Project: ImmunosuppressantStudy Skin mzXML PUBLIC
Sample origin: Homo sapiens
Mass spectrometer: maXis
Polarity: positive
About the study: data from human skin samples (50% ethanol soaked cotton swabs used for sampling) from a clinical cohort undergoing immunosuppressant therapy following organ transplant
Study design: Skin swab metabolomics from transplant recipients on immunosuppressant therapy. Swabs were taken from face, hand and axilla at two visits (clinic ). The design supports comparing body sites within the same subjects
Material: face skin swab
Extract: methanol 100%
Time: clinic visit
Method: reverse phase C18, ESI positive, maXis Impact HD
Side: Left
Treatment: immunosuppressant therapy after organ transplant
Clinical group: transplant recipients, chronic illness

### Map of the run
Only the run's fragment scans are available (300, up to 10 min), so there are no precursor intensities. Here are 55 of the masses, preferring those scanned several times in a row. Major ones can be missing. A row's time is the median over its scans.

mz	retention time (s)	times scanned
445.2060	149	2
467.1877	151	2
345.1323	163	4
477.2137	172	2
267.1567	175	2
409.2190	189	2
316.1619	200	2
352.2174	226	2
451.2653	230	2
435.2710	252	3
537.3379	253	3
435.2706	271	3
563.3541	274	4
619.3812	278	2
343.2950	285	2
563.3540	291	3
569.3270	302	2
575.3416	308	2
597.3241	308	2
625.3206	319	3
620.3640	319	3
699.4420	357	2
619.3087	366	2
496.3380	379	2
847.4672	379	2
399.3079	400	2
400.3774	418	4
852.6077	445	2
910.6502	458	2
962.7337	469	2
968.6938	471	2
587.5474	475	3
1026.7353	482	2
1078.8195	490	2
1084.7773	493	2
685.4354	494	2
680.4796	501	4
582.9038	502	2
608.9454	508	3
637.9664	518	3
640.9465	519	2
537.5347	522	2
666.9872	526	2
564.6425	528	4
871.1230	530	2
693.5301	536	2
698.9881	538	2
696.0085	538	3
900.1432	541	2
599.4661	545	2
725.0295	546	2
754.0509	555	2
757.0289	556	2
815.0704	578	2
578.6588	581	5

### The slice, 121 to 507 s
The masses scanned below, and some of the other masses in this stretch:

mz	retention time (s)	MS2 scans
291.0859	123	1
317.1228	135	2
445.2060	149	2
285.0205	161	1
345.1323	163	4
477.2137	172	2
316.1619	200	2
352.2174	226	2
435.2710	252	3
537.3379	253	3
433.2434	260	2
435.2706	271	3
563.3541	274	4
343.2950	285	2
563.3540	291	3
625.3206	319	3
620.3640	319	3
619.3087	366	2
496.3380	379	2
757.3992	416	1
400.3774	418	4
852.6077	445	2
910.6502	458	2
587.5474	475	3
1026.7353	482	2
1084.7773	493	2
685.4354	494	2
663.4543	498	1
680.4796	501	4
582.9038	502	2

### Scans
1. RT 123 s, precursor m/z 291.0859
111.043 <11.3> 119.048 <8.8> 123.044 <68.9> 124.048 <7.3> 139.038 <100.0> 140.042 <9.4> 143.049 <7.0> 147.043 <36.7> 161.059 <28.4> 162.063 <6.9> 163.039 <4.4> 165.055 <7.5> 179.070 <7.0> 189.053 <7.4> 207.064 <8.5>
C15H14O6, seen as [M+H]+. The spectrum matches epicatechin, Oc1cc(O)c2c(c1)OC(c1ccc(O)c(O)c1)C(O)C2 (MSI level 2). Could also be 3`,4,4`,5,7-Pentahydroxyflavan (Oc1cc(O)c2c(c1)OC(c1ccc(O)c(O)c1)CC2O). Belongs to Phenylpropanoids and polyketides / Flavonoids.
Assigned peaks:
111.043: C6H7O2+
119.048: C8H7O+
123.044: C7H7O2+
139.038: C7H7O3+
143.049: C10H7O+
147.043: C9H7O2+
161.059: C10H9O2+
163.039: C9H7O3+
165.055: C9H9O3+
179.070: C10H11O3+

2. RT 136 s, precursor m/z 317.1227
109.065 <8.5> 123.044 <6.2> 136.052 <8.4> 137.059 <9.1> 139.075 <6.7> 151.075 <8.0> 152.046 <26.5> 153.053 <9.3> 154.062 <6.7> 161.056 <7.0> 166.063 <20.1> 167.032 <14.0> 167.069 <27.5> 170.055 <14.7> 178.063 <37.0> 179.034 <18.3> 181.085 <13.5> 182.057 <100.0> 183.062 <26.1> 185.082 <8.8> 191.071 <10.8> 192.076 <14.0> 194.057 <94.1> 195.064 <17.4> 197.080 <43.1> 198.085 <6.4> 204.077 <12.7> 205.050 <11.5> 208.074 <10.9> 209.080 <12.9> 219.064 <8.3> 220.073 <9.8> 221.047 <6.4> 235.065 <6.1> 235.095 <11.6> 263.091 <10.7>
Likely formula C14H20O8 ([M+H]+, ion C14H21O8+).
Assigned peaks:
109.065: C7H9O+
123.044: C7H7O2+
137.059: C8H9O2+
139.075: C8H11O2+
151.075: C9H11O2+
152.046: C8H8O3+•
166.063: C9H10O3+•
178.063: C10H10O3+•
181.085: C10H13O3+
182.057: C9H10O4+•
185.082: C9H13O4+
191.071: C11H11O3+
194.057: C10H10O4+•
197.080: C10H13O4+
204.077: C12H12O3+•
205.050: C11H9O4+
208.074: C11H12O4+•
209.080: C11H13O4+
219.064: C12H11O4+
235.095: C13H15O4+
263.091: C14H15O5+ (3 H2O lost)

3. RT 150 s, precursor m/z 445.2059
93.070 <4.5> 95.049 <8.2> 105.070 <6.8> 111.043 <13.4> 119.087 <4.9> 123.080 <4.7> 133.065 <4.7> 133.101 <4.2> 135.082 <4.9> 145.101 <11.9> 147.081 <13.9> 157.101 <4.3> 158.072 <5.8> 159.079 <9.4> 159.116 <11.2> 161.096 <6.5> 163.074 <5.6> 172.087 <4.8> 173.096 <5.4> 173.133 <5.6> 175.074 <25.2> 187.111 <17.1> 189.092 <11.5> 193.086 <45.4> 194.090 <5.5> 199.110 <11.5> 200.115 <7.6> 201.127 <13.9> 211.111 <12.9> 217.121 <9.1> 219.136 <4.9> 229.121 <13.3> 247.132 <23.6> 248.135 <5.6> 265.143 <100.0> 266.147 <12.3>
Level 2: C21H32O10 | [M+H]+ | CC(C=CC1(O)C2(C)COC1(C)CC(OC1OC(CO)C(O)C(O)C1O)C2)=CC(=O)O Regioisomers cannot be ruled out by MS2. (Prenol lipids).
Assigned peaks:
93.070: C7H9+
95.049: C6H7O+
105.070: C8H9+
111.043: C6H7O2+
123.080: C8H11O+
133.065: C9H9O+
133.101: C10H13+
145.101: C11H13+
147.081: C10H11O+
157.101: C12H13+
161.096: C11H13O+
173.096: C12H13O+
173.133: C13H17+
175.074: C11H11O2+
187.111: C13H15O+
189.092: C12H13O2+
193.086: C11H13O3+
201.127: C14H17O+
211.111: C15H15O+
217.121: C14H17O2+
229.121: C15H17O2+
247.132: C15H19O3+
265.143: C15H21O4+

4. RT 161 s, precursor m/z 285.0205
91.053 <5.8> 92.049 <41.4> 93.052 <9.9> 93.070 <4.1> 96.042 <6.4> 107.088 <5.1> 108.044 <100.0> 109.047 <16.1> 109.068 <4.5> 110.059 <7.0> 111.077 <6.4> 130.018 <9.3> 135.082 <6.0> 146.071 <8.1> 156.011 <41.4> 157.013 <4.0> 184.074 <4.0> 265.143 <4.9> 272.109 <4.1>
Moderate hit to Sulfachloropyridazine, Nc1ccc(S(=O)(=O)Nc2ccc(Cl)nn2)cc1; C10H9ClN4O2S as [M+H]+. The formula is firmer than the structure. Class: Benzene and substituted derivatives.
Assigned peaks:
92.049: C6H6N+
108.044: C6H6NO+
130.018: C4H5ClN3+
156.011: C6H6NO2S+

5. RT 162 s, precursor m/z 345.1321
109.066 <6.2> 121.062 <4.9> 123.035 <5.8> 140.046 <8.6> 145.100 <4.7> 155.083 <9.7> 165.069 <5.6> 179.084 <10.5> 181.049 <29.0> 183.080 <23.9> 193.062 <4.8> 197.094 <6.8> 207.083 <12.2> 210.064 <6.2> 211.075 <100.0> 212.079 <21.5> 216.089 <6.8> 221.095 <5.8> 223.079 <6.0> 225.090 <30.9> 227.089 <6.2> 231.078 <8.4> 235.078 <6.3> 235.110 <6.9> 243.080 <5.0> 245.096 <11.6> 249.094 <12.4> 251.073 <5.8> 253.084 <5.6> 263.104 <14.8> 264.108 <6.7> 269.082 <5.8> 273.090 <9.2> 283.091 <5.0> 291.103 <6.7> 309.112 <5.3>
Likely formula C19H20O6 ([M+H]+, ion C19H21O6+).
Ranked candidates for C19H20O6 [M+H]+:
carpinontriol B, O=C1CCc2ccc(O)c(c2)-c2cc(ccc2O)CC(O)C(O)C1O (0.14)
Carpinontriol A, O=C1CC(O)C(O)Cc2ccc(O)c(c2)-c2cc(ccc2O)CC1O (0.11)
O=C1CC(O)Cc2ccc(O)c(c2)-c2cc(ccc2O)CC(O)C1O (0.05)
something else (0.70)
Assigned peaks:
109.066: C7H9O+
181.049: C9H9O4+
183.080: C13H11O+
211.075: C14H11O2+
225.090: C15H13O2+
243.080: C18H11O+
245.096: C18H13O+
269.082: C16H13O4+ (C3H8O2 lost)
273.090: C19H13O2+
291.103: C19H15O3+ (3 H2O lost)
309.112: C19H17O4+ (2 H2O lost)

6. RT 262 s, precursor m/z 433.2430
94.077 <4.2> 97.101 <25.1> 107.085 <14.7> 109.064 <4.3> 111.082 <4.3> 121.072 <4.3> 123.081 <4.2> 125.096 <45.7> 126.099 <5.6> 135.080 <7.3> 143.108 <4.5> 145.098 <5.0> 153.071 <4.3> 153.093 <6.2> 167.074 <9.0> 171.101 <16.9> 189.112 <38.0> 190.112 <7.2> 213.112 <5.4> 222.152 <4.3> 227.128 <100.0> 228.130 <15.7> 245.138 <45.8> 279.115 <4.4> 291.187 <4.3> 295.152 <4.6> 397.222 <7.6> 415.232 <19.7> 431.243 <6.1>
Best ion formula, uncertain: C21H37O9+.
Assigned peaks:
97.101: C7H13+
107.085: C8H11+
109.064: C7H9O+
123.081: C8H11O+
125.096: C8H13O+
135.080: C9H11O+
171.101: C9H15O3+
189.112: C9H17O4+
213.112: C11H17O4+
227.128: C12H19O4+
245.138: C12H21O5+
397.222: C21H33O7+ (2 H2O lost)
415.232: C21H35O8+ (H2O lost)

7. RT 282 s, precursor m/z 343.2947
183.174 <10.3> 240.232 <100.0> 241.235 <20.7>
Ion formula C19H39N2O3+; adduct and structure open. Class: Carboxylic acids and derivatives.
Assigned peaks:
183.174: C12H23O+
240.232: C15H30NO+

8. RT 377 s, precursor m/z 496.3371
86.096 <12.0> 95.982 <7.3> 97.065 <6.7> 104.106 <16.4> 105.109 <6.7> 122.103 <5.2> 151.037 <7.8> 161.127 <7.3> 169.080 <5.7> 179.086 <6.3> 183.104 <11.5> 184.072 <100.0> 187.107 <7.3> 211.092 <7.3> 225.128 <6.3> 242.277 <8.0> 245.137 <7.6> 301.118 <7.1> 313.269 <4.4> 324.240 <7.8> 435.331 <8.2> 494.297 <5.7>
lysophosphatidylcholine; LPC 16:0; C24H50NO7P; [M+H]+.
Assigned peaks:
86.096: C5H12N+
97.065: C6H9O+
104.106: C5H14NO+
179.086: C14H11+
183.104: C13H13N+•
184.072: C5H15NO4P+
225.128: C16H17O+

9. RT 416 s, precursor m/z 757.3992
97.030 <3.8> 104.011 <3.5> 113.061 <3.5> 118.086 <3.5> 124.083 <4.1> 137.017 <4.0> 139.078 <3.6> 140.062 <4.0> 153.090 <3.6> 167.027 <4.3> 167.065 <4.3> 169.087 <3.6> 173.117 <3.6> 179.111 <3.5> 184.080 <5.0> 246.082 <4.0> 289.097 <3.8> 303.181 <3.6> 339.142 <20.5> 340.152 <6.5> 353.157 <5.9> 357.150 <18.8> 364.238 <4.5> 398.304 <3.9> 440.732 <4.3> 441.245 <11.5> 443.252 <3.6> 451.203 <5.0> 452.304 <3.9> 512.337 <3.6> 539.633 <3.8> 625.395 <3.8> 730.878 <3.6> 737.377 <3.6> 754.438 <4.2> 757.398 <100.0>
Formula C41H50F2N8O4 ([M+H]+), rings plus double bonds: 20. No structure assigned.
Assigned peaks:
97.030: C2H6FO3+
118.086: C5H12NO2+
137.017: C3H3F2N2O2+
140.062: C6H7FN3+
167.027: C4H5F2N2O3+
173.117: C9H17O3+
179.111: C6H13F2N4+
184.080: C9H10F2N2+•
757.398: C41H51F2N8O4+ precursor

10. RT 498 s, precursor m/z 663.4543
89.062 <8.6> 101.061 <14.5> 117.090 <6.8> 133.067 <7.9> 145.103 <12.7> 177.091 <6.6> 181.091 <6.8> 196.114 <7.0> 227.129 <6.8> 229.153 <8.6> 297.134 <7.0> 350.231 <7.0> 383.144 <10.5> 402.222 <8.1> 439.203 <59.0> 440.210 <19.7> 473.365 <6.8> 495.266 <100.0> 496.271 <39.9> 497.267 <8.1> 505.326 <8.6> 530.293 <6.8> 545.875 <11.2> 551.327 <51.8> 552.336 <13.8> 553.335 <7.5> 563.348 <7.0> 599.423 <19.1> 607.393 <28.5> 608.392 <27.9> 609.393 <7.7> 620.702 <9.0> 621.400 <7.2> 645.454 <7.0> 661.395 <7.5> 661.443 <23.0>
Level 3: C42H63O4P | [M+H]+ | Tris(2,4-di-tert-butylphenyl)phosphate or isomer | CC(C)(C)c1ccc(OP(=O)(Oc2ccc(C(C)(C)C)cc2C(C)(C)C)Oc2ccc(C(C)(C)C)cc2C(C)(C)C)c(C(C)(C)C)c1. Belongs to Organic phosphoric acids and derivatives.
Assigned peaks:
439.203: C26H32O4P+
440.210: C26H33O4P+•
495.266: C30H40O4P+
551.327: C34H48O4P+
552.336: C34H49O4P+•
607.393: C38H56O4P+ (C4H8 lost)

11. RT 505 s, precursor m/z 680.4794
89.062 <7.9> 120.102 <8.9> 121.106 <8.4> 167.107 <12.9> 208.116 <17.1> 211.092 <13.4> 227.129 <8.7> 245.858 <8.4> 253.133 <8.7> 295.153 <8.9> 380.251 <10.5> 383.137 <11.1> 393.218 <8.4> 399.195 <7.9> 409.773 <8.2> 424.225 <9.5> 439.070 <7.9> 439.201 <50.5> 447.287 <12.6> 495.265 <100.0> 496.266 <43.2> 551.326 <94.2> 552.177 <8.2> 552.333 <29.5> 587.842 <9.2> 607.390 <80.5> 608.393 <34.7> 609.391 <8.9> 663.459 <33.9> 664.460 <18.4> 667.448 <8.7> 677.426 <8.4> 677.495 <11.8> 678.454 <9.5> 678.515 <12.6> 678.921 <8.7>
Appears at about the same time as scan 10, and the two masses fit one molecule, C42H63O4P, as [M+H]+ there and [M+NH4]+ here. Likely Tris(2,4-di-tert-butylphenyl)phosphate, CC(C)(C)c1ccc(OP(=O)(Oc2ccc(C(C)(C)C)cc2C(C)(C)C)Oc2ccc(C(C)(C)C)cc2C(C)(C)C)c(C(C)(C)C)c1 (C42H63O4P, [M+NH4]+). Class: Organic phosphoric acids and derivatives.
Ranked candidates for C42H63O4P [M+NH4]+:
Tris(2,4-di-tert-butylphenyl)phosphate, CC(C)(C)c1ccc(OP(=O)(Oc2ccc(C(C)(C)C)cc2C(C)(C)C)Oc2ccc(C(C)(C)C)cc2C(C)(C)C)c(C(C)(C)C)c1 (0.80)
something else (0.20)
Assigned peaks:
393.218: C22H34O4P+
439.201: C26H32O4P+
495.265: C30H40O4P+
551.326: C34H48O4P+
552.333: C34H49O4P+•
607.390: C38H56O4P+ (C4H11N lost)
664.460: C42H65O4P+•

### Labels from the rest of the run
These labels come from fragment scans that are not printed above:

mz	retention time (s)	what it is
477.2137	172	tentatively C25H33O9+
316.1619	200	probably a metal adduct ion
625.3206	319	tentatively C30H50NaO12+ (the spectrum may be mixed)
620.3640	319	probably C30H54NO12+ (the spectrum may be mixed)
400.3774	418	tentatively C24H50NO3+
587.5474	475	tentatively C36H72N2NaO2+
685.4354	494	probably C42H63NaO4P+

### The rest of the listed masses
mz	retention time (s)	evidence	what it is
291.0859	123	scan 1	putatively epicatechin or an isomer, C15H14O6 [M+H]+
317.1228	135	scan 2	probably C14H20O8 [M+H]+
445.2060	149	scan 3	putatively CC(C=CC1(O)C2(C)COC1(C)CC(OC1OC(CO)C(O)C(O)C1O)C2)=CC(=O)O or an isomer, C21H32O10 [M+H]+
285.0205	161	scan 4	tentatively Sulfachloropyridazine or an isomer, C10H9ClN4O2S [M+H]+, often an added standard
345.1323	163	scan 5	probably C19H20O6 [M+H]+
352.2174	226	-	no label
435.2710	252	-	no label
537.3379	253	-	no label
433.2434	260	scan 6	tentatively C21H37O9+
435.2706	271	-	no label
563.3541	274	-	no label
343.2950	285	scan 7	C19H39N2O3+
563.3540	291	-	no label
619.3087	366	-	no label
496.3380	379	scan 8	LPC 16:0, C24H50NO7P [M+H]+
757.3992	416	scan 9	probably C41H50F2N8O4 [M+H]+
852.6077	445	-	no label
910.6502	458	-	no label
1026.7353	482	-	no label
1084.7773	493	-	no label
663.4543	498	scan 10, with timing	probably [M+H]+ of the molecule that gives 680.4796 (likely Tris(2,4-di-tert-butylphenyl)phosphate), usually a lab contaminant
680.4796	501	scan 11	likely Tris(2,4-di-tert-butylphenyl)phosphate, C42H63O4P [M+NH4]+, usually a lab contaminant
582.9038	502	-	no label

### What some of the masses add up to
- At 501 s, 2 masses probably come from one molecule, likely Tris(2,4-di-tert-butylphenyl)phosphate (C42H63O4P), usually a lab contaminant: 680.4796 [M+NH4]+ and 663.4543 [M+H]+.